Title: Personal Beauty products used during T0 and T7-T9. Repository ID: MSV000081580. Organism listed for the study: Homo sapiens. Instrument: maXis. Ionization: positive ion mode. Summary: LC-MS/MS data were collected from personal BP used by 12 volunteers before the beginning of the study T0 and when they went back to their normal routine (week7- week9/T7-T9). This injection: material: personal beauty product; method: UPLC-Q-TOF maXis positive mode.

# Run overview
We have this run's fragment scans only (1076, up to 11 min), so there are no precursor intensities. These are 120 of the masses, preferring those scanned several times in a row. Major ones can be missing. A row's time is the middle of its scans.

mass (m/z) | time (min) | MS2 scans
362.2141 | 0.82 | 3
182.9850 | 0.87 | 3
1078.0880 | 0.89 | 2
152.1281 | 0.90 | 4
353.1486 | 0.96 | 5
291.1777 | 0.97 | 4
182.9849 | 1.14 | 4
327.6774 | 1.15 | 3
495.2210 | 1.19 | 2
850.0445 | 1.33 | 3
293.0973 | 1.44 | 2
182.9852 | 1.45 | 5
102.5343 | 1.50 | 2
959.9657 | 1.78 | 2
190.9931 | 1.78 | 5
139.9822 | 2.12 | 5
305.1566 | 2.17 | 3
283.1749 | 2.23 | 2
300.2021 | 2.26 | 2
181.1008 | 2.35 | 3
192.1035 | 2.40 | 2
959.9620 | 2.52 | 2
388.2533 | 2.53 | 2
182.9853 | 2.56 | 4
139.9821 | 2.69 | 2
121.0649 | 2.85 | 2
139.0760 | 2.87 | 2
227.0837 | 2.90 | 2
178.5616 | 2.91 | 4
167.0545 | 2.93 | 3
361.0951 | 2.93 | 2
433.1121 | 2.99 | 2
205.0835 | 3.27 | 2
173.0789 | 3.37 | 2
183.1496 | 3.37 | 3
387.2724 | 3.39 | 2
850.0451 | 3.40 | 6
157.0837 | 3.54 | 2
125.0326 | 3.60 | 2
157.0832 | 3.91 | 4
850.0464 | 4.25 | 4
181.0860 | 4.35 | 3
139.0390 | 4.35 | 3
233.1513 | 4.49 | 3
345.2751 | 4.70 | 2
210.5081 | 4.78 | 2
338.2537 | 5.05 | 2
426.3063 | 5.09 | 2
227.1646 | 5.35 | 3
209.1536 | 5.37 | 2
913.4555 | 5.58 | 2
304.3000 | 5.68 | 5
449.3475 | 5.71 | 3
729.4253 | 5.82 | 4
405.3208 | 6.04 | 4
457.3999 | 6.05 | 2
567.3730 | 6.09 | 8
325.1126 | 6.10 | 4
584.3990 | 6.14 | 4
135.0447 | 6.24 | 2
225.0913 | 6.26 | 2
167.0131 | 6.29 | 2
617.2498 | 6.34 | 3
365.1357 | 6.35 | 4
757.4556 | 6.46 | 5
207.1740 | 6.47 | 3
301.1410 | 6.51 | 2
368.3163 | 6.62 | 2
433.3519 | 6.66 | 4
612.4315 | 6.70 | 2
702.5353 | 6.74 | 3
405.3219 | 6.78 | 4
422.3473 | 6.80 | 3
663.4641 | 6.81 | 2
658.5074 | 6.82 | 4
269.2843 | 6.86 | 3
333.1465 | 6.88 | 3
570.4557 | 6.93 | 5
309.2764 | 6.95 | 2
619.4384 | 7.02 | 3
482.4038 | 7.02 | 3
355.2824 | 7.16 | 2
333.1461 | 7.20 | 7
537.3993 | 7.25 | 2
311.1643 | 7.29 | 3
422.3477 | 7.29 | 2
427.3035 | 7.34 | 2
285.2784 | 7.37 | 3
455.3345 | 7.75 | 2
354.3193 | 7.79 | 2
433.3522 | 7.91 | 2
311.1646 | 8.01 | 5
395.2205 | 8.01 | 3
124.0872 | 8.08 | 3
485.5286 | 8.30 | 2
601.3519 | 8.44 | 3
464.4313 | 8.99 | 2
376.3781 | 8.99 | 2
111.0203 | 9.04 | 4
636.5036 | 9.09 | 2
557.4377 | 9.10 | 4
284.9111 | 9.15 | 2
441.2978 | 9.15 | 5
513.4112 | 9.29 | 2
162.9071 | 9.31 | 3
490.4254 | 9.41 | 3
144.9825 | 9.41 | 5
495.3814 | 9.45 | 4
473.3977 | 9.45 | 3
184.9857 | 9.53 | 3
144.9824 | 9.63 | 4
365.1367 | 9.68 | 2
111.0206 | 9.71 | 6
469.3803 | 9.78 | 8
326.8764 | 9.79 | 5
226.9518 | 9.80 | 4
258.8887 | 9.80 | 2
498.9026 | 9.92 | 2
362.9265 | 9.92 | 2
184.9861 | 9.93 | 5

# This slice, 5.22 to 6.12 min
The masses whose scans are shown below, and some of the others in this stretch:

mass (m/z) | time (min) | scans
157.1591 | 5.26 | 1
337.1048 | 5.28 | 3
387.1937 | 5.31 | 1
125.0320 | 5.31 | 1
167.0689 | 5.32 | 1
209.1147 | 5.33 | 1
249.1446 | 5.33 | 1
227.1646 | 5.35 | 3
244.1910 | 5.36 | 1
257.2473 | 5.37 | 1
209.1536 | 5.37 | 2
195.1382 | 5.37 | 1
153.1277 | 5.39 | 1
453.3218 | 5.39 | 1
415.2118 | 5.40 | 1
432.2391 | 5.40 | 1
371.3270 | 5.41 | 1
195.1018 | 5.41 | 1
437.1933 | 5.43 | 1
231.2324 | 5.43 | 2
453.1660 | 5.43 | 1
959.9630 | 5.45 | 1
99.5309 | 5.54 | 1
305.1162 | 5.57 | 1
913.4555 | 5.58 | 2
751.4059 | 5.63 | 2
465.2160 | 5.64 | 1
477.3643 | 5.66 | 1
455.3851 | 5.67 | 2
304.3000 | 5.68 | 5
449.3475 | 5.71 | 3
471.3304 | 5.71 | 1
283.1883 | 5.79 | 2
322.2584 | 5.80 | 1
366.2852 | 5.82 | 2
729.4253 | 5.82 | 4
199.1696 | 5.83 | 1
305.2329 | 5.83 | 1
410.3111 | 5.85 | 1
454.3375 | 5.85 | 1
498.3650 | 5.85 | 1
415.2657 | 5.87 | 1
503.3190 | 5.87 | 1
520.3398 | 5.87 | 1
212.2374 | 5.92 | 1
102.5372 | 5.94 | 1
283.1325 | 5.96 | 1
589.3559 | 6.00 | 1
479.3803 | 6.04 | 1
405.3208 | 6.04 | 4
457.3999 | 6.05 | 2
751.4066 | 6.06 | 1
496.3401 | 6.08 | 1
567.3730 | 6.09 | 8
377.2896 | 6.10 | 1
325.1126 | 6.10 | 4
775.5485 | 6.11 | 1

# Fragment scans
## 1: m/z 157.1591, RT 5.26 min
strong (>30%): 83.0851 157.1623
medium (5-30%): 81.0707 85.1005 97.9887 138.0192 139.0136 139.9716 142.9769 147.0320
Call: By mass alone: 85.1005 C6H13+, 83.0851 C6H11+. Ranked ion formulas (unconfirmed): C10H21O+, score 0.40. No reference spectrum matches.

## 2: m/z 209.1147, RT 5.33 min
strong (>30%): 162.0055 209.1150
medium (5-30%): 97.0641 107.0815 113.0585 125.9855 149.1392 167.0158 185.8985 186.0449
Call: Best ion formula, uncertain: C10H18NaO3+. Another ion of the same compound would help confirm this.

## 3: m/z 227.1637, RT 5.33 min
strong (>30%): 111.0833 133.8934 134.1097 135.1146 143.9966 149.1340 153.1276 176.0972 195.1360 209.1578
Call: Composition C13H23O3+; not identified further. Much of the strong signal is not assigned to this ion.

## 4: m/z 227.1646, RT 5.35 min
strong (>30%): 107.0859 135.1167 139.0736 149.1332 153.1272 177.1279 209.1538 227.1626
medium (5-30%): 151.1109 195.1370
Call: Composition C13H23O3+; not identified further. Estimated probability 1.00.
Annotated peaks: 227.1626 = C13H23O3+ precursor | 209.1538 = C13H21O2+ (loss of H2O) | 195.1370 = C12H19O2+ (loss of CH4O) | 177.1279 = C12H17O+ | 153.1272 = C10H17O+ (loss of C3H6O2) | 151.1109 = C10H15O+ (loss of C3H8O2) | 149.1332 = C11H17+ (loss of C2H6O3) | 135.1167 = C10H15+ (loss of C3H8O3) | 107.0859 = C8H11+

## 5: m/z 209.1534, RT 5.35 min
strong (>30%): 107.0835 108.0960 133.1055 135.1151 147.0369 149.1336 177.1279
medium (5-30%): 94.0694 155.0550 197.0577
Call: C13H21O2+; most likely C13H20O2 as [M+H]+. No structure assigned. Much of the strong signal is not assigned to this ion.

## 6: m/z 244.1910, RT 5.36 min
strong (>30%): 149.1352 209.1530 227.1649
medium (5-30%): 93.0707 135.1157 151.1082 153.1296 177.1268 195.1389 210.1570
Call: Likely Methyl dihydrojasmonate, CCCCCC1C(=O)CCC1CC(=O)OC or a close isomer (C13H22O3, [M+NH4]+). Estimated probability 0.86.
Annotated peaks: 227.1649 = C13H23O3+ (loss of NH3) | 209.1530 = C13H21O2+ (loss of H2O + NH3) | 195.1389 = C12H19O2+ | 177.1268 = C12H17O+ | 135.1157 = C10H15+ | 93.0707 = C7H9+
Chance of each structure for C13H22O3 [M+NH4]+: Methyl dihydrojasmonate, CCCCCC1C(=O)CCC1CC(=O)OC 0.35 | methyl 2-(3-oxo-1-pentylcyclopentyl)acetate, CCCCCC1(CC(=O)OC)CCC(=O)C1 0.04 | methyl 2-(5-tert-butyl-2-oxocyclohexyl)acetate, COC(=O)CC1CC(C(C)(C)C)CCC1=O 0.03 | methyl (3S)-3-[(1S)-2-oxocyclopentyl]heptanoate, CCCCC(CC(=O)OC)C1CCCC1=O 0.03 | other 0.55

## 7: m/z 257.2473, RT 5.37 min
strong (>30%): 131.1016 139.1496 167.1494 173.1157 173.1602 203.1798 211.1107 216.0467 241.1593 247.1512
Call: Formula: undetermined. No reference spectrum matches.

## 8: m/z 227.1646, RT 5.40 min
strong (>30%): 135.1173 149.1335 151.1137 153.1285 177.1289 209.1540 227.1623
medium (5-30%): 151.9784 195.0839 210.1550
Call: Appears at about the same time as scan 6, and the two masses fit one molecule, C13H22O3, as [M+NH4]+ there and [M+H]+ here. The ion is then C13H23O3+.

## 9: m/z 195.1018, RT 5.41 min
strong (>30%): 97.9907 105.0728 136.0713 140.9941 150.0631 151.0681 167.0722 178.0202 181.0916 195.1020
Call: Composition C11H15O3+; not identified further. A better scan would help confirm this. Much of the strong signal is not assigned to this ion.

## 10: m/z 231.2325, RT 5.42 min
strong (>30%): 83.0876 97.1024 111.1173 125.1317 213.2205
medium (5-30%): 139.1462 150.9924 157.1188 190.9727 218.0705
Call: C14H31O2+; most likely C14H30O2 as [M+H]+. No structure assigned. Estimated probability 0.81.
Annotated peaks: 213.2205 = C14H29O+ (loss of H2O) | 125.1317 = C9H17+ | 111.1173 = C8H15+ | 97.1024 = C7H13+
Chance of each structure for C14H30O2 [M+H]+: gemcadiol, CC(C)(CO)CCCCCCC(C)(C)CO 0.11 | 1,7-tetradecanediol, CCCCCCCC(O)CCCCCCO 0.06 | 2,2,9,9-tetramethyl-undecan-1,10-diol, CC(C)(O)CCCCCCCC(C)(C)CO 0.04 | other 0.79

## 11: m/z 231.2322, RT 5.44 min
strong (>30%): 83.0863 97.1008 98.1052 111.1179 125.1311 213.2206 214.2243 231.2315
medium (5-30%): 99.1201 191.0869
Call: Best ion formula, uncertain: C14H31O2+.

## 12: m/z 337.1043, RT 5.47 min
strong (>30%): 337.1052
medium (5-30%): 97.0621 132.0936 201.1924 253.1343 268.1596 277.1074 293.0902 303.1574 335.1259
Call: Best ion formula, uncertain: C18H18NaO5+. Another ion of the same compound would help confirm this. Much of the strong signal is not assigned to this ion.

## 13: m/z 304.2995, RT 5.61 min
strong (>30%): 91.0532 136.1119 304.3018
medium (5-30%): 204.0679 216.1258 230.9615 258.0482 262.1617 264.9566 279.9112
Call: Best ion formula, uncertain: C21H38N+. A better scan would help confirm this. Much of the strong signal is not assigned to this ion.

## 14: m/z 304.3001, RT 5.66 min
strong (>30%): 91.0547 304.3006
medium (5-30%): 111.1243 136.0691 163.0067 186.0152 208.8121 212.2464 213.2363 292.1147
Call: Best ion formula, uncertain: C21H38N+. A better scan would help confirm this. Much of the strong signal is not assigned to this ion.

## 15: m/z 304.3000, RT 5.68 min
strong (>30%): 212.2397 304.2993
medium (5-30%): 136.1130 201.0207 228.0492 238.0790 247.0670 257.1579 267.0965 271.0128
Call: Composition C21H38N+; not identified further.

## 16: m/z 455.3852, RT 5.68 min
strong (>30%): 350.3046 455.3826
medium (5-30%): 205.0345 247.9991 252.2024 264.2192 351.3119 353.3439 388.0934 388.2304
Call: Ranked ion formulas (unconfirmed): C26H51N2O4+, score 0.08. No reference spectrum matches.

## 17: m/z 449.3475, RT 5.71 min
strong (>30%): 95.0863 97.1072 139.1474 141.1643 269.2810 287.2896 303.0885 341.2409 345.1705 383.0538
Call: Best ion formula, uncertain: C24H49O7+. Much of the strong signal is not assigned to this ion.

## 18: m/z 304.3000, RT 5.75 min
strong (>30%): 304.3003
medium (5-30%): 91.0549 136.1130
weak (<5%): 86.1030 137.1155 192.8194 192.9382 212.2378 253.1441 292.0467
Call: Best ion formula, uncertain: C21H38N+. Estimated probability 0.74.
Annotated peaks: 304.3003 = C21H38N+ precursor | 212.2378 = C14H30N+ (loss of C7H8) | 136.1130 = C9H14N+ | 91.0549 = C7H7+

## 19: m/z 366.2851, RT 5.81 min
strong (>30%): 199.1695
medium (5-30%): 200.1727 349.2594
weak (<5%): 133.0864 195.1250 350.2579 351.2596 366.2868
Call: Tentatively 2-[2-[2-(2-hydroxyethoxy)ethoxy]ethoxy]ethyl decanoate, CCCCCCCCCC(=O)OCCOCCOCCOCCO or a related isomer (C18H36O6, [M+NH4]+). Estimated probability 0.51.
Annotated peaks: 366.2868 = C18H40NO6+ precursor | 349.2594 = C18H37O6+ (loss of NH3) | 199.1695 = C12H23O2+
Chance of each structure for C18H36O6 [M+NH4]+: 2-[2-[2-(2-hydroxyethoxy)ethoxy]ethoxy]ethyl decanoate, CCCCCCCCCC(=O)OCCOCCOCCOCCO 0.43 | other 0.57

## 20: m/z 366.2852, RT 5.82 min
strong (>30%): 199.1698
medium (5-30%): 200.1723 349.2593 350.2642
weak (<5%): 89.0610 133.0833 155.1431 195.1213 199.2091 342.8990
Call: Tentatively 2-[2-[2-(2-hydroxyethoxy)ethoxy]ethoxy]ethyl decanoate, CCCCCCCCCC(=O)OCCOCCOCCOCCO or a related isomer (C18H36O6, [M+NH4]+). Estimated probability 0.51. Likely class: Fatty Acyls.
Annotated peaks: 349.2593 = C18H37O6+ (loss of NH3) | 199.1698 = C12H23O2+
Chance of each structure for C18H36O6 [M+NH4]+: 2-[2-[2-(2-hydroxyethoxy)ethoxy]ethoxy]ethyl decanoate, CCCCCCCCCC(=O)OCCOCCOCCOCCO 0.43 | other 0.57

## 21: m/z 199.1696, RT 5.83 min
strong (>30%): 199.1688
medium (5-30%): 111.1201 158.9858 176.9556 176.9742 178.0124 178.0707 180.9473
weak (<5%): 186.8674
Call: Composition C12H23O2+; not identified further. A better scan would help confirm this.

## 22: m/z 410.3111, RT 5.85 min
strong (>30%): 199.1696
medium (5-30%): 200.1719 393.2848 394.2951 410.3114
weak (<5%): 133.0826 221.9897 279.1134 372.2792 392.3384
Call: Losses from the precursor: NH3 to 393.2848. Ranked ion formulas (unconfirmed): C20H44NO7+, score 0.40. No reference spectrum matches.

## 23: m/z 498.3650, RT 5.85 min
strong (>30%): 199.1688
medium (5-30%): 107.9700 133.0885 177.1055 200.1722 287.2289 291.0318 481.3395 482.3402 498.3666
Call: Tentatively CCCCCCCCCC(=O)OCCOCCOCCOCCOCCOCCOCCO (C24H48O9, [M+NH4]+). Estimated probability 0.66. Likely class: Fatty Acyls. A better scan would help confirm this.
Annotated peaks: 498.3666 = C24H52NO9+ precursor | 481.3395 = C24H49O9+ (loss of NH3) | 199.1688 = C12H23O2+
Chance of each structure for C24H48O9 [M+NH4]+: CCCCCCCCCC(=O)OCCOCCOCCOCCOCCOCCOCCO 0.66 | other 0.34

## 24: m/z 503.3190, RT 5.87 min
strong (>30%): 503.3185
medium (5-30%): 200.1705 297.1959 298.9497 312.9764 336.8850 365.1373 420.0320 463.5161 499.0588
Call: Comes out with scan 23, and together they fit one molecule, C24H48O9, as [M+NH4]+ there and [M+Na]+ here. So this ion is probably C24H48NaO9+.

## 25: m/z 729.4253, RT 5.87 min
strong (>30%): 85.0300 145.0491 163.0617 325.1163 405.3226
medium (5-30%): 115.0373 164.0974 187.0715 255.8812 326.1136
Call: Best ion formula, uncertain: C34H65O16+. Much of the strong signal is not assigned to this ion.

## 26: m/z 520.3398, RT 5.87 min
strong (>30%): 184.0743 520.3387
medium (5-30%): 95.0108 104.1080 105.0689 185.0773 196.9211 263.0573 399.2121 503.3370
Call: [M+H]+ of LPC 18:2, C26H50NO7P (rule-based lipid annotation). The chain is known only by its carbons and double bonds.
Annotated peaks: 520.3387 = C26H51NO7P+ precursor | 105.0689 = C8H9+ | 104.1080 = C5H14NO+

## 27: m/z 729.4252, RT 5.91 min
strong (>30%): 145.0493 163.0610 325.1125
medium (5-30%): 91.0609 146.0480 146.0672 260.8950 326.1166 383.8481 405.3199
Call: Losses from the precursor: C12H20O10 to 405.3199. Formula: undetermined. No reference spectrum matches.

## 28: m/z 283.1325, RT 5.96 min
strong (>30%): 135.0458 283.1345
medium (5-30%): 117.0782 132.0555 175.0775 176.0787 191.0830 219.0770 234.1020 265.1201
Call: Best ion formula, uncertain: C18H19O3+.

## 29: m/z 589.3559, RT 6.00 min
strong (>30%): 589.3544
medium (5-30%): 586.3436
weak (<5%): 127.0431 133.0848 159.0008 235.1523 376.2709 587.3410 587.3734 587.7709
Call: Composition C28H54NaO11+; not identified further. Another ion of the same compound would help confirm this.

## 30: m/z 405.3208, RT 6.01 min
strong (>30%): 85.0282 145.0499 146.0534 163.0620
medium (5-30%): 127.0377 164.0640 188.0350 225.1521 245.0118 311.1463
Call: C22H45O6+; most likely C22H44O6 as [M+H]+. No structure assigned. Much of the strong signal is not assigned to this ion.

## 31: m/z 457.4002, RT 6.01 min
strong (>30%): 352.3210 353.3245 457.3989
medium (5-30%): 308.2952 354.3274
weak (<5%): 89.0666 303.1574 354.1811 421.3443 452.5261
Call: Best ion formula, uncertain: C26H53N2O4+. Estimated probability 0.54.
Annotated peaks: 457.3989 = C26H53N2O4+ precursor | 352.3210 = C22H42NO2+ | 308.2952 = C20H38NO+

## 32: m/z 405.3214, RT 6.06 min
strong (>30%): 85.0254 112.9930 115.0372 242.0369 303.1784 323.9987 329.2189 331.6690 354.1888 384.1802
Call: Best ion formula, uncertain: C22H45O6+. A better scan would help confirm this. Much of the strong signal is not assigned to this ion.

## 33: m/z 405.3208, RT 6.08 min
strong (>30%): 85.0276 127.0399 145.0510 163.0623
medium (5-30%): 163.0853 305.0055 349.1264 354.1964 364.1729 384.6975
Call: Best ion formula, uncertain: C22H45O6+. Much of the strong signal is not assigned to this ion.

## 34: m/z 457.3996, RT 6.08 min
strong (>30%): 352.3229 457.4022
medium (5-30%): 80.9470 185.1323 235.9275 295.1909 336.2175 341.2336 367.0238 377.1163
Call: Ranked ion formulas (unconfirmed): C26H53N2O4+, score 0.16. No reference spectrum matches.

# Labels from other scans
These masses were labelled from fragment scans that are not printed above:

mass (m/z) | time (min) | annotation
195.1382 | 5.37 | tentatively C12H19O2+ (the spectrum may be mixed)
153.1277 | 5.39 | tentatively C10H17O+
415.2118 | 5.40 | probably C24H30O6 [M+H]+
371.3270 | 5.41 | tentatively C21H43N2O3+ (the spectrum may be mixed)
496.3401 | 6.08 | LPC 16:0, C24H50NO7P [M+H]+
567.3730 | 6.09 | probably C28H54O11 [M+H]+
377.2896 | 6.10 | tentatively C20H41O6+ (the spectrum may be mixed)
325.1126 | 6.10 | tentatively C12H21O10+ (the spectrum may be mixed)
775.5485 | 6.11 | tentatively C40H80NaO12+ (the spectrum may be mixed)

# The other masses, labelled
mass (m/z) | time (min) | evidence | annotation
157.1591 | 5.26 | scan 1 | not assigned
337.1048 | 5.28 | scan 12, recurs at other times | tentatively C18H18NaO5+ (the spectrum may be mixed) (perhaps background, or a peak's tail)
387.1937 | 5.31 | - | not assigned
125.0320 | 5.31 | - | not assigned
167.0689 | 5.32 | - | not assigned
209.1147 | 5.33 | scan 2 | tentatively C10H18NaO3+
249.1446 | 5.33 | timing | probably [M+Na]+ of the molecule that gives 244.1910 (likely Methyl dihydrojasmonate or an isomer)
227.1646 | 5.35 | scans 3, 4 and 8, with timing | probably [M+H]+ of the molecule that gives 244.1910 (likely Methyl dihydrojasmonate or an isomer)
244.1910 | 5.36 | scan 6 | likely Methyl dihydrojasmonate or an isomer, C13H22O3 [M+NH4]+
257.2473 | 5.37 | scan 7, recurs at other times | not assigned (perhaps background, or a peak's tail)
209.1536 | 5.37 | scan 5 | probably C13H20O2 [M+H]+ (the spectrum may be mixed)
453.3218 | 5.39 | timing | probably [2M+H]+ of the molecule that gives 244.1910 (likely Methyl dihydrojasmonate or an isomer)
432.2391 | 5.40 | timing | probably [M+NH4]+ of the molecule that gives 415.2118 (C24H30O6)
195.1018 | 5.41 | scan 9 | probably C11H15O3+ (the spectrum may be mixed)
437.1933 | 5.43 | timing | probably [M+Na]+ of the molecule that gives 415.2118 (C24H30O6)
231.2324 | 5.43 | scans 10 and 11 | probably C14H30O2 [M+H]+
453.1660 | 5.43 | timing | probably [M+K]+ of the molecule that gives 415.2118 (C24H30O6)
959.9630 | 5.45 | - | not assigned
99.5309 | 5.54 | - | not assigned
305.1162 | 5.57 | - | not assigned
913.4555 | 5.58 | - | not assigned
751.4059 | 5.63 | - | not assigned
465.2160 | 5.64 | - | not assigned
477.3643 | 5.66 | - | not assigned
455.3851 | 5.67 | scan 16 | not assigned
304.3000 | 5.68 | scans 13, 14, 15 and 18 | tentatively C21H38N+ (the spectrum may be mixed)
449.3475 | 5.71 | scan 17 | tentatively C24H49O7+ (the spectrum may be mixed)
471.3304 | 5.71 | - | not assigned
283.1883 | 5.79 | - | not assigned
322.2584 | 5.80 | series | probably an ethoxylated polymer, in a series with steps of C2H4O
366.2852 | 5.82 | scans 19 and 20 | tentatively 2-[2-[2-(2-hydroxyethoxy)ethoxy]ethoxy]ethyl decanoate or an isomer, C18H36O6 [M+NH4]+, usually a lab contaminant
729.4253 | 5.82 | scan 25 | tentatively C34H65O16+ (the spectrum may be mixed)
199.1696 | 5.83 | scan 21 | probably C12H23O2+
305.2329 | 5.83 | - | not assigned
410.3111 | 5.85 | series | probably an ethoxylated polymer, in a series with steps of C2H4O
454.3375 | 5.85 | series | probably an ethoxylated polymer, in a series with steps of C2H4O
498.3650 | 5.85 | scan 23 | tentatively CCCCCCCCCC(=O)OCCOCCOCCOCCOCCOCCOCCO, C24H48O9 [M+NH4]+, usually a lab contaminant
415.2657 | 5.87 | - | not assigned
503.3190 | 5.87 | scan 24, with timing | probably [M+Na]+ of the molecule that gives 498.3650 (tentatively CCCCCCCCCC(=O)OCCOCCOCCOCCOCCOCCOCCO), usually a lab contaminant
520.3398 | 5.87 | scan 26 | LPC 18:2, C26H50NO7P [M+H]+
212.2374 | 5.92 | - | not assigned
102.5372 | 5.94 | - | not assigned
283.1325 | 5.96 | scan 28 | tentatively C18H19O3+
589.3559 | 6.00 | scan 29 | probably C28H54NaO11+
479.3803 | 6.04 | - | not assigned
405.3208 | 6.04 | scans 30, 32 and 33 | probably C22H44O6 [M+H]+ (the spectrum may be mixed)
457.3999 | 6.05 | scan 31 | tentatively C26H53N2O4+
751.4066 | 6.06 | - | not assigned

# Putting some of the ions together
- At 5.36 min, 4 masses probably come from one molecule, likely Methyl dihydrojasmonate or an isomer (C13H22O3): 244.1910 [M+NH4]+, 227.1646 [M+H]+, 249.1446 [M+Na]+ and 453.3218 [2M+H]+.
- At 5.40 min, 4 masses probably come from one molecule, C24H30O6: 415.2118 [M+H]+, 437.1933 [M+Na]+, 432.2391 [M+NH4]+ and 453.1660 [M+K]+.
- At 5.85 min, 2 masses probably come from one molecule, tentatively CCCCCCCCCC(=O)OCCOCCOCCOCCOCCOCCOCCO (C24H48O9), usually a lab contaminant: 498.3650 [M+NH4]+ and 503.3190 [M+Na]+.